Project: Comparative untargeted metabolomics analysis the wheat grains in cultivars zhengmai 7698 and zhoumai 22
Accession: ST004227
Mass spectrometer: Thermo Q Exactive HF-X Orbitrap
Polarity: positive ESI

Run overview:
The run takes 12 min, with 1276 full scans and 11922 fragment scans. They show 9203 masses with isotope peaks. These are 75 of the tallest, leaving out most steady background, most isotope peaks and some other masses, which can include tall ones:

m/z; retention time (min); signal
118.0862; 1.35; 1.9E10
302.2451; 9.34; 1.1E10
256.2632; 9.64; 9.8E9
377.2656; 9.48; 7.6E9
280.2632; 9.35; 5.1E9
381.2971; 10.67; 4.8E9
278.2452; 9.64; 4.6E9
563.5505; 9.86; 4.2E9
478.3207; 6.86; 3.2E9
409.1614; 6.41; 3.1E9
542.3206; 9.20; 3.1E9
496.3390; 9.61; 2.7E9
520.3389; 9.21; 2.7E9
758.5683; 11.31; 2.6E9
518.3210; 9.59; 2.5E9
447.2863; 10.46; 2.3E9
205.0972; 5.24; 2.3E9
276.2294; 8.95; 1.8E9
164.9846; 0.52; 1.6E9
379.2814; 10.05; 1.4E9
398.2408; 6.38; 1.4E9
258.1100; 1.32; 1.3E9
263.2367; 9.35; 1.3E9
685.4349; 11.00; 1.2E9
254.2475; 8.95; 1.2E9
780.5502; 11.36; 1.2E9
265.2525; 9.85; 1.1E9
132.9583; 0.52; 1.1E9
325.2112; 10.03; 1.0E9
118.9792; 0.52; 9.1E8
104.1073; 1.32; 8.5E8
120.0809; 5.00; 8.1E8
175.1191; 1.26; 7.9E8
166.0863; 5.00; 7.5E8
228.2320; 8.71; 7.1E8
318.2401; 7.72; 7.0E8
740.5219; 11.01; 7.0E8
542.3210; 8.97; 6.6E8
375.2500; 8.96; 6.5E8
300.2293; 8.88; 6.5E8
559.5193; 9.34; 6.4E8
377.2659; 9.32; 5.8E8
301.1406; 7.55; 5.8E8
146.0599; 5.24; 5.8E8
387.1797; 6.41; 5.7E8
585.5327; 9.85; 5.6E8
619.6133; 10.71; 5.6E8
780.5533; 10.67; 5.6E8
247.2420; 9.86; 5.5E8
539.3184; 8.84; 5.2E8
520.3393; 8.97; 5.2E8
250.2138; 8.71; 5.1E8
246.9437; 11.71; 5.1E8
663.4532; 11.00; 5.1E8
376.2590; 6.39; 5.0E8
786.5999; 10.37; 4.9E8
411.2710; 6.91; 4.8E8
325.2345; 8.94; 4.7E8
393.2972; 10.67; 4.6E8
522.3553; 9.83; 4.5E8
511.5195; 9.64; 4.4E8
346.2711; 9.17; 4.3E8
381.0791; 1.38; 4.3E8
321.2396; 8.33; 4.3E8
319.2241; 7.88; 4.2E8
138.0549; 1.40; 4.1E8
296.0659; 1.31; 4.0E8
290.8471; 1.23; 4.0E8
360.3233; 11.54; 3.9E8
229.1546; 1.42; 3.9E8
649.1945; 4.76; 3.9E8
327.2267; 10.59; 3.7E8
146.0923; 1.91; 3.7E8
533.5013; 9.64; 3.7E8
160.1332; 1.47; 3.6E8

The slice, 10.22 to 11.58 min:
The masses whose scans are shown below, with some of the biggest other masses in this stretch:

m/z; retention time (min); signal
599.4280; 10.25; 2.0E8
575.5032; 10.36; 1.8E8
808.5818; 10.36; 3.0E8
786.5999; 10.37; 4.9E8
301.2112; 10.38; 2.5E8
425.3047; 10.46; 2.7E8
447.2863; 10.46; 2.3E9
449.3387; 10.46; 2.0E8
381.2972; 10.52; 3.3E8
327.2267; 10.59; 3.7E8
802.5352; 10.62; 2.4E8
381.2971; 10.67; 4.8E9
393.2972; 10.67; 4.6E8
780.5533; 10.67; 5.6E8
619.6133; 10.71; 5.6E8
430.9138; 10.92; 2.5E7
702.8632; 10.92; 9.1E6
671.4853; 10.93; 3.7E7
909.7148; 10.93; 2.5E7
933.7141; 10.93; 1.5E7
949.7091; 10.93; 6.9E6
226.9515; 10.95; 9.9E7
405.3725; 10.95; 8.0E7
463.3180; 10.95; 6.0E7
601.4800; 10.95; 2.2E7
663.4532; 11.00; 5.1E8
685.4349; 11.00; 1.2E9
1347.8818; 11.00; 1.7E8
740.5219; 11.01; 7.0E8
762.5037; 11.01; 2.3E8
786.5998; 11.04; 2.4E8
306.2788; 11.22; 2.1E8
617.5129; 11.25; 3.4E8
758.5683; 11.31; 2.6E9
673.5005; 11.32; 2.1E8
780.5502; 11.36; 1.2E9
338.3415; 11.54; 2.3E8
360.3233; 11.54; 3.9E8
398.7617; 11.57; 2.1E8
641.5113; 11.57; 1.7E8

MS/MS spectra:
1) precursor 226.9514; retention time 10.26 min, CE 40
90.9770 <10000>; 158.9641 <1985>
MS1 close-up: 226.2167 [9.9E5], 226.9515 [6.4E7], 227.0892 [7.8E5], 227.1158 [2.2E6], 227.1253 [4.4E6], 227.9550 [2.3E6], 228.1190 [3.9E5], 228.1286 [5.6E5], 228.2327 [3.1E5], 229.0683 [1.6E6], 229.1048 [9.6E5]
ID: Likely salt cluster ion. Estimated probability 0.97.

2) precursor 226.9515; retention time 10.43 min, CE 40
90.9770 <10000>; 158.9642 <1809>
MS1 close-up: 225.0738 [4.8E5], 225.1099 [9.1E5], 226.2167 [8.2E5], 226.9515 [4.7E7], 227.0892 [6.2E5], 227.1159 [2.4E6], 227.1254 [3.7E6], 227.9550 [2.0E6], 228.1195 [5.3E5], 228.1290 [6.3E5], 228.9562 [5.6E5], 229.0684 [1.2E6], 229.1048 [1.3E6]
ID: Likely salt cluster ion. A better scan would help confirm this. Estimated probability 0.95.

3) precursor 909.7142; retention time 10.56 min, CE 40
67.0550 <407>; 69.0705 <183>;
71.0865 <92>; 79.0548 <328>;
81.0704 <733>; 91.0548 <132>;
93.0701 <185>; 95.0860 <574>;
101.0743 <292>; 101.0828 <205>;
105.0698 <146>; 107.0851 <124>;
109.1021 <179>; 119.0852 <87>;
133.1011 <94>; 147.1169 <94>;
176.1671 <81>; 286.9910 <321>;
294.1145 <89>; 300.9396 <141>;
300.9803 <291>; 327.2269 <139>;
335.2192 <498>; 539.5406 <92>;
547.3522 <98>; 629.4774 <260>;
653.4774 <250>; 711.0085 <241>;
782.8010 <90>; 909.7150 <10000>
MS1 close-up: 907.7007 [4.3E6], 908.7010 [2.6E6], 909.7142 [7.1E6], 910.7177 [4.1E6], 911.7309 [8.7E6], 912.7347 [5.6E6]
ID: Tentative composition C55H98NaO8+.
Peak assignments:
m/z 909.7150 precursor
m/z 653.4774 C39H66NaO6+
m/z 539.5406 C35H71O3+
m/z 335.2192 C18H32NaO4+
m/z 147.1169 C11H15+
m/z 133.1011 C10H13+
m/z 119.0852 C9H11+
m/z 109.1021 C8H13+
m/z 107.0851 C8H11+
m/z 105.0698 C8H9+
m/z 95.0860 C7H11+
m/z 93.0701 C7H9+
m/z 91.0548 C7H7+
m/z 81.0704 C6H9+
m/z 79.0548 C6H7+
m/z 71.0865 C5H11+
m/z 69.0705 C5H9+
m/z 67.0550 C5H7+

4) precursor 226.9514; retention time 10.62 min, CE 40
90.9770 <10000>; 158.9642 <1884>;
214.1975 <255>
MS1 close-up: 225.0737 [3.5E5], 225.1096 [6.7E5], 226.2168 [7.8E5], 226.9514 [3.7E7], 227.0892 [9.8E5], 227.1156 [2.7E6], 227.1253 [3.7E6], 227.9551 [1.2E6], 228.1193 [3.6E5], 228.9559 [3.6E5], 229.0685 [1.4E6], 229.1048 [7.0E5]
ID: Likely salt cluster ion. A better scan would help confirm this. Estimated probability 0.95.

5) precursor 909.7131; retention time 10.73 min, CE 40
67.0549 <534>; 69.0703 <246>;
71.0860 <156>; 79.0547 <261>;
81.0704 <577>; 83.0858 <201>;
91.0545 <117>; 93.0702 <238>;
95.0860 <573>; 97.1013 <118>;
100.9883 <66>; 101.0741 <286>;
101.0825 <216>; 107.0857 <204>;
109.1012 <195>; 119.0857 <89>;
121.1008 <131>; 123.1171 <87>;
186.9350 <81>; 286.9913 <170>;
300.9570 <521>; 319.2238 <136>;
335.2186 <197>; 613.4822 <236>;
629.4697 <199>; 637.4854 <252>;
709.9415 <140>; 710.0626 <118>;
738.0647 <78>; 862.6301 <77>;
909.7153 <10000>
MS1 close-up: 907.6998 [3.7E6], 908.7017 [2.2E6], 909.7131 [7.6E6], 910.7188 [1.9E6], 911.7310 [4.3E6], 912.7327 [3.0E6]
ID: Tentative composition C55H98NaO8+.
Peak assignments:
m/z 909.7153 precursor
m/z 123.1171 C9H15+
m/z 121.1008 C9H13+
m/z 119.0857 C9H11+
m/z 109.1012 C8H13+
m/z 107.0857 C8H11+
m/z 97.1013 C7H13+
m/z 95.0860 C7H11+
m/z 93.0702 C7H9+
m/z 91.0545 C7H7+
m/z 83.0858 C6H11+
m/z 81.0704 C6H9+
m/z 79.0547 C6H7+
m/z 71.0860 C5H11+
m/z 69.0703 C5H9+
m/z 67.0549 C5H7+

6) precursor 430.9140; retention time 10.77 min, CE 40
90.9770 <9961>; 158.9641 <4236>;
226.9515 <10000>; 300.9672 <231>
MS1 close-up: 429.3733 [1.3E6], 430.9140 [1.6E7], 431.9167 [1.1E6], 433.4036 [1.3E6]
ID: Likely salt cluster ion. Estimated probability 0.80.

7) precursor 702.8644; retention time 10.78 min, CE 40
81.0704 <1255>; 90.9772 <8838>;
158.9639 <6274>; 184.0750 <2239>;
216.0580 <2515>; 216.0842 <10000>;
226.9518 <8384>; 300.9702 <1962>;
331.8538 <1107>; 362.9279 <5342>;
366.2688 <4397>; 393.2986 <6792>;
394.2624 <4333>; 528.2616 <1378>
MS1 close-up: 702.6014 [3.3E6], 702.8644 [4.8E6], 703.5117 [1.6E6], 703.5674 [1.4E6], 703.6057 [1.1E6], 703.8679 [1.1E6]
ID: Likely salt cluster ion. A better scan would help confirm this. Estimated probability 0.72. The spectrum may be mixed.

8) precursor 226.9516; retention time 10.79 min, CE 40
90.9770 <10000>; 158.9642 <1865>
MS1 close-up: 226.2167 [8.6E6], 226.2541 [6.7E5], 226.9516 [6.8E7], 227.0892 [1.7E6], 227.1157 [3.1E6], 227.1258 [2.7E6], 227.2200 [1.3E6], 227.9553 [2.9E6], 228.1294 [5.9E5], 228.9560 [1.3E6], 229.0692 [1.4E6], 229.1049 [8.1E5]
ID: Likely salt cluster ion. A better scan would help confirm this. Estimated probability 0.95.

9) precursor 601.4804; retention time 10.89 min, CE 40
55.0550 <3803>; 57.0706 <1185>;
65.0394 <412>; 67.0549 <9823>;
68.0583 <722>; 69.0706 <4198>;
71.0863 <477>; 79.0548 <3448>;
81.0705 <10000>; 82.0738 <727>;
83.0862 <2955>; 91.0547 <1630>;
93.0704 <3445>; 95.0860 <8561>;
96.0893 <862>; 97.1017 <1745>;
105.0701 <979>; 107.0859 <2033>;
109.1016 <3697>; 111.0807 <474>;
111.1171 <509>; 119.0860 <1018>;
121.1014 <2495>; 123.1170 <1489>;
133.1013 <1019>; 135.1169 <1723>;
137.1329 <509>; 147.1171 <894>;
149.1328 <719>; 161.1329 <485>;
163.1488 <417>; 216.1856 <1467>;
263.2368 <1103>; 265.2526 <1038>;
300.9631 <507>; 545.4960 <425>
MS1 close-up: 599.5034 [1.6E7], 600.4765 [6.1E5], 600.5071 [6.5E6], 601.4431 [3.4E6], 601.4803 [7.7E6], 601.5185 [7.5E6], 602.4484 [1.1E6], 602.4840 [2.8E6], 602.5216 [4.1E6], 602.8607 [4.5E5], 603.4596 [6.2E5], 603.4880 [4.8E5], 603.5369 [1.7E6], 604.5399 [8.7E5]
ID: Tentative composition C36H66NaO5+. The spectrum may be mixed.
Peak assignments:
m/z 265.2526 C18H33O+
m/z 263.2368 C18H31O+
m/z 163.1488 C12H19+
m/z 161.1329 C12H17+
m/z 149.1328 C11H17+
m/z 147.1171 C11H15+
m/z 137.1329 C10H17+
m/z 135.1169 C10H15+
m/z 133.1013 C10H13+
m/z 123.1170 C9H15+
m/z 121.1014 C9H13+
m/z 119.0860 C9H11+
m/z 111.1171 C8H15+
m/z 111.0807 C7H11O+
m/z 109.1016 C8H13+
m/z 107.0859 C8H11+
m/z 105.0701 C8H9+
m/z 97.1017 C7H13+
m/z 95.0860 C7H11+
m/z 93.0704 C7H9+
m/z 91.0547 C7H7+
m/z 83.0862 C6H11+
m/z 81.0705 C6H9+
m/z 79.0548 C6H7+
m/z 71.0863 C5H11+
m/z 69.0706 C5H9+
m/z 67.0549 C5H7+
m/z 65.0394 C5H5+
m/z 57.0706 C4H9+
m/z 55.0550 C4H7+

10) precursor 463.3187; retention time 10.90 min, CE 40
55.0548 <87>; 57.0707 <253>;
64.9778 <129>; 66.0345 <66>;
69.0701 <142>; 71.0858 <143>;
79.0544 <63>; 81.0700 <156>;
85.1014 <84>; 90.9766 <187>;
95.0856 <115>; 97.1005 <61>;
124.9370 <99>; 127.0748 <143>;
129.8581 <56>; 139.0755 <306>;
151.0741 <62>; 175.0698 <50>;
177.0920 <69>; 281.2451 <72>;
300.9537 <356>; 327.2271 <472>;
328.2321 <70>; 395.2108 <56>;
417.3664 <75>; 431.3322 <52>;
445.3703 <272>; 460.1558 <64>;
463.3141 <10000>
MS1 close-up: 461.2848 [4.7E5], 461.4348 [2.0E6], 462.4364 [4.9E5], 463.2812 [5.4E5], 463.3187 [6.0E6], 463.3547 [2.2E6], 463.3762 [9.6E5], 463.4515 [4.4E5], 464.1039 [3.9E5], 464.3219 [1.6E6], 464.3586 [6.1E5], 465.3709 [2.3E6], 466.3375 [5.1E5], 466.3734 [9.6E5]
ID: By mass alone: 95.0856 C7H11+, 85.1014 C6H13+, 81.0700 C6H9+, 79.0544 C6H7+, 71.0858 C5H11+, 69.0701 C5H9+, 66.0345 C4H4N+, 57.0707 C4H9+, 55.0548 C4H7+.

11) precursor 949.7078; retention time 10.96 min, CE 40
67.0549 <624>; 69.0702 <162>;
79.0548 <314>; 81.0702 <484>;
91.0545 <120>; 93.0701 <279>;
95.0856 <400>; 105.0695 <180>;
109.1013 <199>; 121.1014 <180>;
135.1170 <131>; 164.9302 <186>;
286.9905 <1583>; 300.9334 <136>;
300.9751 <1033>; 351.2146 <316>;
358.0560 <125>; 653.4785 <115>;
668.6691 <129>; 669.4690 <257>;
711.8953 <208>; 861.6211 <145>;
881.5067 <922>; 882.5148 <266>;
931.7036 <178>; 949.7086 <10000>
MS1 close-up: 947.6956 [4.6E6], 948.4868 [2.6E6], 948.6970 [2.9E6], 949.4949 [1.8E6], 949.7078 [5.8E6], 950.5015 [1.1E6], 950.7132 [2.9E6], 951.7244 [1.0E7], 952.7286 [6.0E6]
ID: Tentative composition C57H98NaO9+.

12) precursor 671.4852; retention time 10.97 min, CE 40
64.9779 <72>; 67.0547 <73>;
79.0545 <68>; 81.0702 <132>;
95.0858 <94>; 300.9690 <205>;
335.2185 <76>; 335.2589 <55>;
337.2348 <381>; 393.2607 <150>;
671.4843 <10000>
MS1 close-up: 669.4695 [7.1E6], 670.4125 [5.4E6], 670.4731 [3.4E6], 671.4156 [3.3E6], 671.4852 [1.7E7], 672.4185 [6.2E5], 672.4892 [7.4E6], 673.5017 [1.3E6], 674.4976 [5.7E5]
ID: Tentative composition C39H68NaO7+.
Peak assignments:
m/z 671.4843 precursor
m/z 393.2607 C21H38NaO5+
m/z 337.2348 C18H34NaO4+
m/z 335.2589 C21H35O3+
m/z 95.0858 C7H11+
m/z 81.0702 C6H9+
m/z 79.0545 C6H7+
m/z 67.0547 C5H7+

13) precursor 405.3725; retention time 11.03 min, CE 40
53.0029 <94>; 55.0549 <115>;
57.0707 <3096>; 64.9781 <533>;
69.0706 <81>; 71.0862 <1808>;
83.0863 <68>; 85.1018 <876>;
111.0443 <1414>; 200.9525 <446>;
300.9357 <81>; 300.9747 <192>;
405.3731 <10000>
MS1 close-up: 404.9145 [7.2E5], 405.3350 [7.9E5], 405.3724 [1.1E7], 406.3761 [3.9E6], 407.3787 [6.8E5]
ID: The ion is C27H49O2+. Estimated probability 0.98. Likely class: Phenols.
Peak assignments:
m/z 405.3731 precursor
m/z 111.0443 C6H7O2+
m/z 85.1018 C6H13+
m/z 71.0862 C5H11+
m/z 57.0707 C4H9+

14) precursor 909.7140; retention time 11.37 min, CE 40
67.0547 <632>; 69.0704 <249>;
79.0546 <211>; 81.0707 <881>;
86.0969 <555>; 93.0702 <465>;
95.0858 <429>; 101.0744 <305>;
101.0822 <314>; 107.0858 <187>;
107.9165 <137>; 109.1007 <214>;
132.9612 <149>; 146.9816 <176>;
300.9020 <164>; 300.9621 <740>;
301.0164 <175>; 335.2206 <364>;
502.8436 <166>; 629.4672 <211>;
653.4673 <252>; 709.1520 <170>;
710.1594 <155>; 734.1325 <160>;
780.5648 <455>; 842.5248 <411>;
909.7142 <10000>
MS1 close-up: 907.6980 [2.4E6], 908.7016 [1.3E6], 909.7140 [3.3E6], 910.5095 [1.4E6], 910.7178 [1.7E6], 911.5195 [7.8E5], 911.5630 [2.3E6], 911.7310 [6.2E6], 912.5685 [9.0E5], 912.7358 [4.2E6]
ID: By mass alone: 107.0858 C8H11+, 101.0822 C3H9N4+, 95.0858 C7H11+, 93.0702 C7H9+, 86.0969 C5H12N+, 81.0707 C6H9+, 79.0546 C6H7+, 69.0704 C5H9+, 67.0547 C5H7+. Commonly read as 86.0969 (leucine or isoleucine immonium), though other structures fit.

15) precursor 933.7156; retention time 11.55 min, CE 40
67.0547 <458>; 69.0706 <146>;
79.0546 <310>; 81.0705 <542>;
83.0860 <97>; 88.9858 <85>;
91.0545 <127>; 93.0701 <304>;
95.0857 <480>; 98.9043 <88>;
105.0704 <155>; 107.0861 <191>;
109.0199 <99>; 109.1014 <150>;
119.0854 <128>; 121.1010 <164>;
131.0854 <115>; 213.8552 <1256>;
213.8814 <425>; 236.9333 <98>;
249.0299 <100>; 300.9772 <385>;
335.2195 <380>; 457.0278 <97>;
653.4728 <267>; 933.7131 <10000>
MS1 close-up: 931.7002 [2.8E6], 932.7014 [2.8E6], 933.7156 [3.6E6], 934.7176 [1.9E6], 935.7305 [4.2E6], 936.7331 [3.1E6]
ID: By mass alone: 131.0854 C10H11+, 121.1010 C9H13+, 119.0854 C9H11+, 109.1014 C8H13+, 107.0861 C8H11+, 105.0704 C8H9+, 95.0857 C7H11+, 93.0701 C7H9+, 91.0545 C7H7+, 83.0860 C6H11+, 81.0705 C6H9+, 79.0546 C6H7+, 69.0706 C5H9+, 67.0547 C5H7+.

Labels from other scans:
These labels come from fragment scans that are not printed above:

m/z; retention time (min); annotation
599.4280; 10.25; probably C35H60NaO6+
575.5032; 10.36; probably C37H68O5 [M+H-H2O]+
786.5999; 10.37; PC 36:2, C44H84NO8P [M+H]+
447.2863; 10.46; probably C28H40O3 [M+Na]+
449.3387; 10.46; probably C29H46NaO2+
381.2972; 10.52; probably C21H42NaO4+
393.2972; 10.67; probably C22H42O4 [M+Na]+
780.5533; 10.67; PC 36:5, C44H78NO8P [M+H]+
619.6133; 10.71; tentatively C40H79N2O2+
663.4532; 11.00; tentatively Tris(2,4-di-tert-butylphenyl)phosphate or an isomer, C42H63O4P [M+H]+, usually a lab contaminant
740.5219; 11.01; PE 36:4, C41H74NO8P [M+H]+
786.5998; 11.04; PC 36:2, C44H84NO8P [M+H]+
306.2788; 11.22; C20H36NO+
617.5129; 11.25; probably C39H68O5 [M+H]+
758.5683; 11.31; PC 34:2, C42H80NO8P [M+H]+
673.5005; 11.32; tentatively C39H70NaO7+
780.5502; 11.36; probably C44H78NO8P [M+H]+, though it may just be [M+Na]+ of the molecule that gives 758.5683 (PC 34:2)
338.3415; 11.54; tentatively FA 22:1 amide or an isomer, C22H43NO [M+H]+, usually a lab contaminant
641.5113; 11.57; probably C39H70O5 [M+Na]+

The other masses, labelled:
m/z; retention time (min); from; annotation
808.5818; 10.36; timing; probably [M+Na]+ of the molecule that gives 786.5999 (PC 36:2)
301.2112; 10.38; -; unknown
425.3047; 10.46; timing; probably [M+H]+ of the molecule that gives 447.2863 (C28H40O3)
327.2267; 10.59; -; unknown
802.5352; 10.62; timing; probably [M+Na]+ of the molecule that gives 780.5533 (PC 36:5)
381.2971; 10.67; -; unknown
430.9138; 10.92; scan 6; probably a salt cluster ion
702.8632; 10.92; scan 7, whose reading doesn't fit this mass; unknown
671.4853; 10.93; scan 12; tentatively C39H68NaO7+
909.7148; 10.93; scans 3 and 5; tentatively C55H98NaO8+
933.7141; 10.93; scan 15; unknown
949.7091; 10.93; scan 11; tentatively C57H98NaO9+
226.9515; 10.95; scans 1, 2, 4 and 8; probably a salt cluster ion
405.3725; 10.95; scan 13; C27H49O2+
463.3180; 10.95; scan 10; unknown
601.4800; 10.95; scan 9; tentatively C36H66NaO5+ (the spectrum may be mixed)
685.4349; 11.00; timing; probably [M+Na]+ of the molecule that gives 663.4532 (tentatively Tris(2,4-di-tert-butylphenyl)phosphate or an isomer), usually a lab contaminant
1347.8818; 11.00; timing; probably [2M+Na]+ of the molecule that gives 663.4532 (tentatively Tris(2,4-di-tert-butylphenyl)phosphate or an isomer), usually a lab contaminant
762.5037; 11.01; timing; probably [M+Na]+ of the molecule that gives 740.5219 (PE 36:4)
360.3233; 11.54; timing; probably [M+Na]+ of the molecule that gives 338.3415 (tentatively FA 22:1 amide or an isomer), usually a lab contaminant
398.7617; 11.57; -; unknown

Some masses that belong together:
- At 10.37 min, 2 masses probably come from one molecule, PC 36:2 (C44H84NO8P): 786.5999 [M+H]+ and 808.5818 [M+Na]+.
- At 10.46 min, 2 masses probably come from one molecule, C28H40O3: 447.2863 [M+Na]+ and 425.3047 [M+H]+.
- At 10.67 min, 2 masses probably come from one molecule, PC 36:5 (C44H78NO8P): 780.5533 [M+H]+ and 802.5352 [M+Na]+.
- At 11.00 min, 3 masses probably come from one molecule, tentatively Tris(2,4-di-tert-butylphenyl)phosphate or an isomer (C42H63O4P), usually a lab contaminant: 663.4532 [M+H]+, 685.4349 [M+Na]+ and 1347.8818 [2M+Na]+.
- At 11.01 min, 2 masses probably come from one molecule, PE 36:4 (C41H74NO8P): 740.5219 [M+H]+ and 762.5037 [M+Na]+.
- At 11.54 min, 2 masses probably come from one molecule, tentatively FA 22:1 amide or an isomer (C22H43NO), usually a lab contaminant: 338.3415 [M+H]+ and 360.3233 [M+Na]+.